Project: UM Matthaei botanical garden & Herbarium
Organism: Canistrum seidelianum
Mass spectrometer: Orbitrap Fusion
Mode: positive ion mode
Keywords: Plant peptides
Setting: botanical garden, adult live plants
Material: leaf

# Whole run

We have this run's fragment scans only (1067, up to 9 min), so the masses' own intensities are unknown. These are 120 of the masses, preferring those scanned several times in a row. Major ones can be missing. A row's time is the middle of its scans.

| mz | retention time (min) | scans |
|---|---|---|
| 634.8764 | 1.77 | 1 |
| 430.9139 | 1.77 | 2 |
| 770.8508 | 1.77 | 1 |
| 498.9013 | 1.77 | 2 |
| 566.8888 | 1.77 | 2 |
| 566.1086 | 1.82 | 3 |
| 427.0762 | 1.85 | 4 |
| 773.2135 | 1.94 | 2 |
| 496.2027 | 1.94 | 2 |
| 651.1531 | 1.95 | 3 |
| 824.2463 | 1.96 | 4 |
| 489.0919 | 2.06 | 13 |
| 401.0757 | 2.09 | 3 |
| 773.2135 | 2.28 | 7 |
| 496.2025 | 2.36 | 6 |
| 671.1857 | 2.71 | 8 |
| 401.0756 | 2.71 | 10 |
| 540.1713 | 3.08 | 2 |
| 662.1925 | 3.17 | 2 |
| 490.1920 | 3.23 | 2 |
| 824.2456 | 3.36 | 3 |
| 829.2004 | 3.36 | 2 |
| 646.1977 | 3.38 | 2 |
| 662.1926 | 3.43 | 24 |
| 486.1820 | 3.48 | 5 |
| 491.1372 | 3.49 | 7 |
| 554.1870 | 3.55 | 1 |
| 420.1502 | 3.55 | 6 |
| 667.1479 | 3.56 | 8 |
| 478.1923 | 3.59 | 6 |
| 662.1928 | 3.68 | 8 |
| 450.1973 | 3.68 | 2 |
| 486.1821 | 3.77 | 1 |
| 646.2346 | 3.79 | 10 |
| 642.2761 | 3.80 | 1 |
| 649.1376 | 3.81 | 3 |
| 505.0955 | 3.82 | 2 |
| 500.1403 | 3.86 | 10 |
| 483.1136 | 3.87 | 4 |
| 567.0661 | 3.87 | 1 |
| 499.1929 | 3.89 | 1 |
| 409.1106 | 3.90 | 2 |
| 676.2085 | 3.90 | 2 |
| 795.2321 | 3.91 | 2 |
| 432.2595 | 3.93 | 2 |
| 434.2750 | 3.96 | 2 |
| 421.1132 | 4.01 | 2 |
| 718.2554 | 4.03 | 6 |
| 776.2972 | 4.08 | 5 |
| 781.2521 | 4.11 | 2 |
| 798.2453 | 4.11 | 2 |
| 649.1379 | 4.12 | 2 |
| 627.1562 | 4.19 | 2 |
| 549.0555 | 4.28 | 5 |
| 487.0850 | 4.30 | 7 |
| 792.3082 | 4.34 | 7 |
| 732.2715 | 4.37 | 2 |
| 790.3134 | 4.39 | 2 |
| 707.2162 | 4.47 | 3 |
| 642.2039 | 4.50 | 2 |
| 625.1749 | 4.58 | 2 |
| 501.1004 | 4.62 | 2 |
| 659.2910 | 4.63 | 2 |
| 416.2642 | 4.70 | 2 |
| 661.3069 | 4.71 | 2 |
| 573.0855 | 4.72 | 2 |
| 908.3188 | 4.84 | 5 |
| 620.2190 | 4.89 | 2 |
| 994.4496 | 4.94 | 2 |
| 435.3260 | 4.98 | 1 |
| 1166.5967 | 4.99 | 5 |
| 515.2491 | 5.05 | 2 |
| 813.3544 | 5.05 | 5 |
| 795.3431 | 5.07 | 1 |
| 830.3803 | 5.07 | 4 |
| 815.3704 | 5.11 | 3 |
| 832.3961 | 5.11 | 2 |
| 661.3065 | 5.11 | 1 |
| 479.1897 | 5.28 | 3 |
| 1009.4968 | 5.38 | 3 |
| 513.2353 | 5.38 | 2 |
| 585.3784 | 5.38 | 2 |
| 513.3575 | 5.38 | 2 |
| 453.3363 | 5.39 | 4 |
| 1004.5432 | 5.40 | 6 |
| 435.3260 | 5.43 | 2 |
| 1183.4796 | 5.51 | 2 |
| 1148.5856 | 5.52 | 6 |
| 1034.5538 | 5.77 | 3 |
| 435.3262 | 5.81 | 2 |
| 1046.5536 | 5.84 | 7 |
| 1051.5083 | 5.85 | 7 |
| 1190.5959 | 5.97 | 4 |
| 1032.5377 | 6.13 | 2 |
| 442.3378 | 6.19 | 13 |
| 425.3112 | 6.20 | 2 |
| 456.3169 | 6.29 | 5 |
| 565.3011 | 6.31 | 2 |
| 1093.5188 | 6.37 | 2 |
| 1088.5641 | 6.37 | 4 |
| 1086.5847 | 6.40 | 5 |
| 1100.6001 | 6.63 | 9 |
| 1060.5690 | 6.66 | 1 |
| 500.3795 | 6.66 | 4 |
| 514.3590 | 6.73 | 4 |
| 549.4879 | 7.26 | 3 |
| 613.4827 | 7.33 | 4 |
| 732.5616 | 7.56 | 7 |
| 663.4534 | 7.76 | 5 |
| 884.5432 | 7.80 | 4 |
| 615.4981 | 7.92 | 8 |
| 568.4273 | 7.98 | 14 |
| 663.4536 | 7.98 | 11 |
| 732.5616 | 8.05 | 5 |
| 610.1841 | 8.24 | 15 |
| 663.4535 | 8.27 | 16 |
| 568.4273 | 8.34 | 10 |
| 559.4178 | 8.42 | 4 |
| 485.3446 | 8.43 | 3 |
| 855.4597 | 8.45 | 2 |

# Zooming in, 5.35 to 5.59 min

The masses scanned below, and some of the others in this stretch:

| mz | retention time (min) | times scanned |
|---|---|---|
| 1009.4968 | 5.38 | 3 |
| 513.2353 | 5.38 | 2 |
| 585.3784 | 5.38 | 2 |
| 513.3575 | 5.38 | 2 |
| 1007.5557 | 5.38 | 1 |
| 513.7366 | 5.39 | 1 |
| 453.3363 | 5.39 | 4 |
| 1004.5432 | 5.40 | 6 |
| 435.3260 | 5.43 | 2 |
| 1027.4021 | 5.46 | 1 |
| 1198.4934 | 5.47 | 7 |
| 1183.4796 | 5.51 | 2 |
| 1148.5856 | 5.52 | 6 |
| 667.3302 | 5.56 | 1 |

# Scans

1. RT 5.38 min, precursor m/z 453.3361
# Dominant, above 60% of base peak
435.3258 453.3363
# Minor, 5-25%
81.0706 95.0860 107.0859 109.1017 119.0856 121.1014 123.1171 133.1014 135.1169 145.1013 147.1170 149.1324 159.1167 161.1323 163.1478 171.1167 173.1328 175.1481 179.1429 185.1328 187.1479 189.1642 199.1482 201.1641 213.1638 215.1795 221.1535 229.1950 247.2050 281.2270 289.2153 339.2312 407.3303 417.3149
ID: The ion is C30H45O3+. Estimated probability 1.00.
Peak assignments: 81.0706 C6H9+ | 95.0860 C7H11+ | 107.0859 C8H11+ | 109.1017 C8H13+ | 119.0856 C9H11+ | 121.1014 C9H13+ | 123.1171 C9H15+ | 133.1014 C10H13+ | 135.1169 C10H15+ | 145.1013 C11H13+ | 147.1170 C11H15+ | 149.1324 C11H17+ | 159.1167 C12H15+ | 161.1323 C12H17+ | 163.1478 C12H19+ | 171.1167 C13H15+ | 173.1328 C13H17+ | 175.1481 C13H19+ | 179.1429 C12H19O+ | 185.1328 C14H17+ | 187.1479 C14H19+ | 189.1642 C14H21+ | 199.1482 C15H19+ | 201.1641 C15H21+ | 213.1638 C16H21+ | 215.1795 C16H23+ | 221.1535 C14H21O2+ | 229.1950 C17H25+ | 247.2050 C17H27O+ | 281.2270 C21H29+ | 289.2153 C19H29O2+ | 339.2312 C23H31O2+ | 407.3303 C29H43O+ | 417.3149 C30H41O+ | 435.3258 C30H43O2+ | 453.3363 C30H45O3+ precursor

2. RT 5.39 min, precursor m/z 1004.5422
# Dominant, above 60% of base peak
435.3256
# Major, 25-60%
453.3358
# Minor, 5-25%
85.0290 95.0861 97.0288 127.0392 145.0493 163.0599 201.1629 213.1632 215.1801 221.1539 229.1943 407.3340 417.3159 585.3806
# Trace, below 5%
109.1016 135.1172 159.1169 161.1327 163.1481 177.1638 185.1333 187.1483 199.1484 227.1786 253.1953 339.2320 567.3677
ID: Likely formula C49H78O20 ([M+NH4]+, ion C49H82NO20+). Estimated probability 0.98. Class: Steroids and steroid derivatives.
Peak assignments: 85.0290 C4H5O2+ | 95.0861 C7H11+ | 97.0288 C5H5O2+ | 127.0392 C6H7O3+ | 145.0493 C6H9O4+ | 163.0599 C6H11O5+ | 185.1333 C14H17+ | 187.1483 C14H19+ | 213.1632 C16H21+ | 215.1801 C16H23+ | 221.1539 C14H21O2+ | 229.1943 C17H25+ | 339.2320 C23H31O2+ | 417.3159 C30H41O+ | 435.3256 C30H43O2+ | 453.3358 C30H45O3+ | 567.3677 C35H51O6+ | 585.3806 C35H53O7+

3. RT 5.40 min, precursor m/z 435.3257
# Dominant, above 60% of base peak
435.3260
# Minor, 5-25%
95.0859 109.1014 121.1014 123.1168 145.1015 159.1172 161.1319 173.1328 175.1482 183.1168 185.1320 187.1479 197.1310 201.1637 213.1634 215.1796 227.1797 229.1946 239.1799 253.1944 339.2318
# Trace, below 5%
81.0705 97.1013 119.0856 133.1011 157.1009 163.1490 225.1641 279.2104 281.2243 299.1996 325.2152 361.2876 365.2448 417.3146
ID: The ion is C30H43O2+. Estimated probability 1.00.
Peak assignments: 81.0705 C6H9+ | 95.0859 C7H11+ | 97.1013 C7H13+ | 109.1014 C8H13+ | 119.0856 C9H11+ | 121.1014 C9H13+ | 123.1168 C9H15+ | 133.1011 C10H13+ | 145.1015 C11H13+ | 157.1009 C12H13+ | 159.1172 C12H15+ | 161.1319 C12H17+ | 163.1490 C12H19+ | 173.1328 C13H17+ | 175.1482 C13H19+ | 183.1168 C14H15+ | 185.1320 C14H17+ | 187.1479 C14H19+ | 201.1637 C15H21+ | 213.1634 C16H21+ | 215.1796 C16H23+ | 225.1641 C17H21+ | 227.1797 C17H23+ | 229.1946 C17H25+ | 239.1799 C18H23+ | 253.1944 C19H25+ | 279.2104 C21H27+ | 299.1996 C20H27O2+ | 325.2152 C22H29O2+ | 339.2318 C23H31O2+ | 361.2876 C27H37+ | 417.3146 C30H41O+ | 435.3260 C30H43O2+ precursor

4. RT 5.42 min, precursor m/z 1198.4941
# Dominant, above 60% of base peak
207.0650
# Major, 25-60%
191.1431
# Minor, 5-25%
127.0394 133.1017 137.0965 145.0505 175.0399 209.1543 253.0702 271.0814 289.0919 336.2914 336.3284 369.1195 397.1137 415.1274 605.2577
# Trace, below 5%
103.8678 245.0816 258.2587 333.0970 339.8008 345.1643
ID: Low-mass fragments fit 137.0965 C9H13O+, 133.1017 C10H13+, 127.0394 C6H7O3+. No formula scored well. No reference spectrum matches.

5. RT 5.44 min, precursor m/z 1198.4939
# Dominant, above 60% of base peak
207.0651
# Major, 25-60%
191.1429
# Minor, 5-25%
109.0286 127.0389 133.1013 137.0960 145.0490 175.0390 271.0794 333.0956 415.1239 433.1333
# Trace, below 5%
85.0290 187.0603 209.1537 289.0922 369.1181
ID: Low-mass fragments fit 133.1013 C10H13+, 109.0286 C6H5O2+. No formula scored well. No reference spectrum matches.

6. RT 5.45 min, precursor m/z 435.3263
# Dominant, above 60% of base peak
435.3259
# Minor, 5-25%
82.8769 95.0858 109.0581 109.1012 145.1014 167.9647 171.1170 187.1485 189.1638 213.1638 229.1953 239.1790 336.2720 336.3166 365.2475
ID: Tentative composition C30H43O2+. Estimated probability 0.76.
Peak assignments: 95.0858 C7H11+ | 109.1012 C8H13+ | 145.1014 C11H13+ | 171.1170 C13H15+ | 187.1485 C14H19+ | 189.1638 C14H21+ | 213.1638 C16H21+ | 229.1953 C17H25+ | 239.1790 C18H23+ | 365.2475 C25H33O2+ | 435.3259 C30H43O2+ precursor

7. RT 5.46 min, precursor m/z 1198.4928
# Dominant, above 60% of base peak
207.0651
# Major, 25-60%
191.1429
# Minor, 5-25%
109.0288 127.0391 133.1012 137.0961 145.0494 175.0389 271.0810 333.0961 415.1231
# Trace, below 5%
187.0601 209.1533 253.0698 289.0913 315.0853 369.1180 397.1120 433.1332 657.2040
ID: Low-mass fragments fit 133.1012 C10H13+, 127.0391 C6H7O3+, 109.0288 C6H5O2+. No formula scored well. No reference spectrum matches.

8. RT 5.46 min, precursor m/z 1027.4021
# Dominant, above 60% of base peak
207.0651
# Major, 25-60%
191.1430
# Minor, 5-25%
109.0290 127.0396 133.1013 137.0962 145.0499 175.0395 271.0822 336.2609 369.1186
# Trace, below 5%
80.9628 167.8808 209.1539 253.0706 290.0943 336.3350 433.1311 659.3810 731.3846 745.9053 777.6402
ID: Low-mass fragments fit 137.0962 C9H13O+, 133.1013 C10H13+, 127.0396 C6H7O3+, 109.0290 C6H5O2+. No formula scored well. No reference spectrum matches.

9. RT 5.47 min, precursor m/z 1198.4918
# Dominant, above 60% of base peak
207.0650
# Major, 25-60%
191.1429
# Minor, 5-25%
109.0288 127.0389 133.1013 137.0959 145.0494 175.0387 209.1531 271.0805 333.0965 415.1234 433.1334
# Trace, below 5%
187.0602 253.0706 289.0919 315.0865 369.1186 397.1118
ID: Low-mass fragments fit 133.1013 C10H13+, 109.0288 C6H5O2+. No formula scored well. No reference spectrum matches.

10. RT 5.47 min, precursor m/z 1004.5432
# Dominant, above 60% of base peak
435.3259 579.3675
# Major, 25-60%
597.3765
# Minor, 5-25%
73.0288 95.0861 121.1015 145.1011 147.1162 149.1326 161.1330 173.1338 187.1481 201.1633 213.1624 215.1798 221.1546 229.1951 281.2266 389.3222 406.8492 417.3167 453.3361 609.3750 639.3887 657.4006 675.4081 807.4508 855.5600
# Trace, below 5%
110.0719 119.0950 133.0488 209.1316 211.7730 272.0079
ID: Likely formula C49H78O20 ([M+NH4]+, ion C49H82NO20+). Estimated probability 0.98.
Peak assignments: 73.0288 C3H5O2+ | 95.0861 C7H11+ | 121.1015 C9H13+ | 133.0488 C5H9O4+ | 145.1011 C11H13+ | 147.1162 C11H15+ | 149.1326 C11H17+ | 161.1330 C12H17+ | 187.1481 C14H19+ | 201.1633 C15H21+ | 209.1316 C16H17+ | 215.1798 C16H23+ | 221.1546 C14H21O2+ | 229.1951 C17H25+ | 281.2266 C21H29+ | 389.3222 C29H41+ | 417.3167 C30H41O+ | 435.3259 C30H43O2+ | 453.3361 C30H45O3+ | 597.3765 C36H53O7+ | 657.4006 C38H57O9+ | 675.4081 C38H59O10+ | 807.4508 C43H67O14+

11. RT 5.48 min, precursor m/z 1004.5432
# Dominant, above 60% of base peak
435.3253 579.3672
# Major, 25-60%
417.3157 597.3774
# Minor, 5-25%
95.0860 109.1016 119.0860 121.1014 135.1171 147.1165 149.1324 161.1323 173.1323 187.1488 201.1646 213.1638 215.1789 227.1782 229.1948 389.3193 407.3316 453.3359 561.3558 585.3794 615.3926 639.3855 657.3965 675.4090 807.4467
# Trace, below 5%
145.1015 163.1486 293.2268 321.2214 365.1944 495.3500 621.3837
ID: Likely formula C49H78O20 ([M+NH4]+, ion C49H82NO20+). Estimated probability 0.96.
Peak assignments: 95.0860 C7H11+ | 109.1016 C8H13+ | 119.0860 C9H11+ | 121.1014 C9H13+ | 135.1171 C10H15+ | 145.1015 C11H13+ | 147.1165 C11H15+ | 149.1324 C11H17+ | 161.1323 C12H17+ | 163.1486 C12H19+ | 173.1323 C13H17+ | 187.1488 C14H19+ | 201.1646 C15H21+ | 213.1638 C16H21+ | 215.1789 C16H23+ | 229.1948 C17H25+ | 293.2268 C22H29+ | 321.2214 C23H29O+ | 365.1944 C20H29O6+ | 389.3193 C29H41+ | 407.3316 C29H43O+ | 417.3157 C30H41O+ | 435.3253 C30H43O2+ | 453.3359 C30H45O3+ | 585.3794 C35H53O7+ | 597.3774 C36H53O7+ | 621.3837 C31H57O12+ | 675.4090 C38H59O10+

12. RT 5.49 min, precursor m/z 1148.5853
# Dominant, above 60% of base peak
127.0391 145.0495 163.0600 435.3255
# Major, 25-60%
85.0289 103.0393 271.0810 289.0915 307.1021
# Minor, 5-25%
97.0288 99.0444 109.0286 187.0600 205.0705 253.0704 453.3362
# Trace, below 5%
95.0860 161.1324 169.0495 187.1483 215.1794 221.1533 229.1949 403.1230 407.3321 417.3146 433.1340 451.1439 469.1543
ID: Likely formula C55H86O24 ([M+NH4]+, ion C55H90NO24+). Estimated probability 0.96. Class: Prenol lipids.
Peak assignments: 85.0289 C4H5O2+ | 95.0860 C7H11+ | 97.0288 C5H5O2+ | 99.0444 C5H7O2+ | 103.0393 C4H7O3+ | 109.0286 C6H5O2+ | 127.0391 C6H7O3+ | 145.0495 C6H9O4+ | 163.0600 C6H11O5+ | 187.0600 C8H11O5+ | 205.0705 C8H13O6+ | 229.1949 C17H25+ | 253.0704 C12H13O6+ | 271.0810 C12H15O7+ | 289.0915 C12H17O8+ | 307.1021 C12H19O9+ | 417.3146 C30H41O+ | 435.3255 C30H43O2+ | 453.3362 C30H45O3+

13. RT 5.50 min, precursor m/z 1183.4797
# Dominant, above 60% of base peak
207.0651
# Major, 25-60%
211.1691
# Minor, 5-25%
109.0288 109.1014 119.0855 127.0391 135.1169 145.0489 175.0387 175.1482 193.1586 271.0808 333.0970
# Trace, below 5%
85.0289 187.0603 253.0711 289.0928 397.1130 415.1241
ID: Low-mass fragments fit 135.1169 C10H15+, 127.0391 C6H7O3+, 119.0855 C9H11+, 109.1014 C8H13+, 109.0288 C6H5O2+. No formula scored well. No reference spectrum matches.

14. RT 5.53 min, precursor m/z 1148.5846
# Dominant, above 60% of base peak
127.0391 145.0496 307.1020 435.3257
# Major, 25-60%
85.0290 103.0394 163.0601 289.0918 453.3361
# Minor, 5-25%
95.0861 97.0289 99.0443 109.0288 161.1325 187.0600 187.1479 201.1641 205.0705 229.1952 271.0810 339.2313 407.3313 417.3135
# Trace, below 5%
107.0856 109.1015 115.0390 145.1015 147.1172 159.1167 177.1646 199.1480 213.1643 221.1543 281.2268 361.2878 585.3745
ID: Likely formula C55H86O24 ([M+NH4]+, ion C55H90NO24+). Estimated probability 0.96. Class: Prenol lipids.
Peak assignments: 85.0290 C4H5O2+ | 95.0861 C7H11+ | 97.0289 C5H5O2+ | 99.0443 C5H7O2+ | 103.0394 C4H7O3+ | 107.0856 C8H11+ | 109.0288 C6H5O2+ | 109.1015 C8H13+ | 127.0391 C6H7O3+ | 145.0496 C6H9O4+ | 145.1015 C11H13+ | 161.1325 C12H17+ | 163.0601 C6H11O5+ | 187.0600 C8H11O5+ | 187.1479 C14H19+ | 201.1641 C15H21+ | 205.0705 C8H13O6+ | 229.1952 C17H25+ | 271.0810 C12H15O7+ | 281.2268 C21H29+ | 289.0918 C12H17O8+ | 307.1020 C12H19O9+ | 339.2313 C23H31O2+ | 407.3313 C29H43O+ | 417.3135 C30H41O+ | 435.3257 C30H43O2+ | 453.3361 C30H45O3+

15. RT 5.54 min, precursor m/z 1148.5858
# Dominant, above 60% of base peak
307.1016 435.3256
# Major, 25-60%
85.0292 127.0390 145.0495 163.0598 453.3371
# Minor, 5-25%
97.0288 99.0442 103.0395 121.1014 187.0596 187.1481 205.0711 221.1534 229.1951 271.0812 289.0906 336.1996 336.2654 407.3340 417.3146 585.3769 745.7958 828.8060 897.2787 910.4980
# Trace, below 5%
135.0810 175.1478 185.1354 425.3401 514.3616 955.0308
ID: Likely formula C55H86O24 ([M+NH4]+, ion C55H90NO24+). Estimated probability 0.94. Class: Prenol lipids.
Peak assignments: 85.0292 C4H5O2+ | 97.0288 C5H5O2+ | 99.0442 C5H7O2+ | 103.0395 C4H7O3+ | 121.1014 C9H13+ | 127.0390 C6H7O3+ | 135.0810 C9H11O+ | 145.0495 C6H9O4+ | 163.0598 C6H11O5+ | 175.1478 C13H19+ | 187.0596 C8H11O5+ | 187.1481 C14H19+ | 205.0711 C8H13O6+ | 221.1534 C14H21O2+ | 229.1951 C17H25+ | 271.0812 C12H15O7+ | 289.0906 C12H17O8+ | 307.1016 C12H19O9+ | 417.3146 C30H41O+ | 425.3401 C29H45O2+ | 435.3256 C30H43O2+ | 453.3371 C30H45O3+ | 514.3616 C24H52NO10+

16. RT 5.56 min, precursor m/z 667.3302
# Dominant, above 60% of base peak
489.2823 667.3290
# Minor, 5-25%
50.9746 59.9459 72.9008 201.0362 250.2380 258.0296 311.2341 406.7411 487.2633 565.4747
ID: Likely formula C32H52O13 ([M+Na]+, ion C32H52NaO13+). Estimated probability 0.96. Class: Prenol lipids.
Peak assignments: 201.0362 C6H10NaO6+ | 311.2341 C20H32NaO+ | 489.2823 C26H42NaO7+ | 667.3290 C32H52NaO13+ precursor

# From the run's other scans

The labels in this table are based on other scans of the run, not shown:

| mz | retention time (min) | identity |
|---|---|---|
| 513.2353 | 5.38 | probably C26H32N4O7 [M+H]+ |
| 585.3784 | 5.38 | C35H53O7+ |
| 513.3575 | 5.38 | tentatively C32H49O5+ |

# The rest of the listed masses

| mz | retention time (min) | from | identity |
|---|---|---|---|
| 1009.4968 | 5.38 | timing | probably [M+Na]+ of the molecule that gives 1004.5432 (C49H78O20) |
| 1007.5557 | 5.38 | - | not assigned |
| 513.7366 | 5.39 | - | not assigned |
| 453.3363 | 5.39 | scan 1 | C30H45O3+ |
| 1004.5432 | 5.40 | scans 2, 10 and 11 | probably C49H78O20 [M+NH4]+ |
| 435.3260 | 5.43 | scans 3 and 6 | C30H43O2+ |
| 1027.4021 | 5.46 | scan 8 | not assigned |
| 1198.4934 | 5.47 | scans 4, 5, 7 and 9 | not assigned |
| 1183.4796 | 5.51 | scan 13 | not assigned |
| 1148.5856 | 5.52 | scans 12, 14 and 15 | probably C55H86O24 [M+NH4]+ |
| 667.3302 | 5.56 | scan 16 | probably C32H52O13 [M+Na]+ |

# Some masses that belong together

- At 5.40 min, 2 masses probably come from one molecule, C49H78O20: 1004.5432 [M+NH4]+ and 1009.4968 [M+Na]+.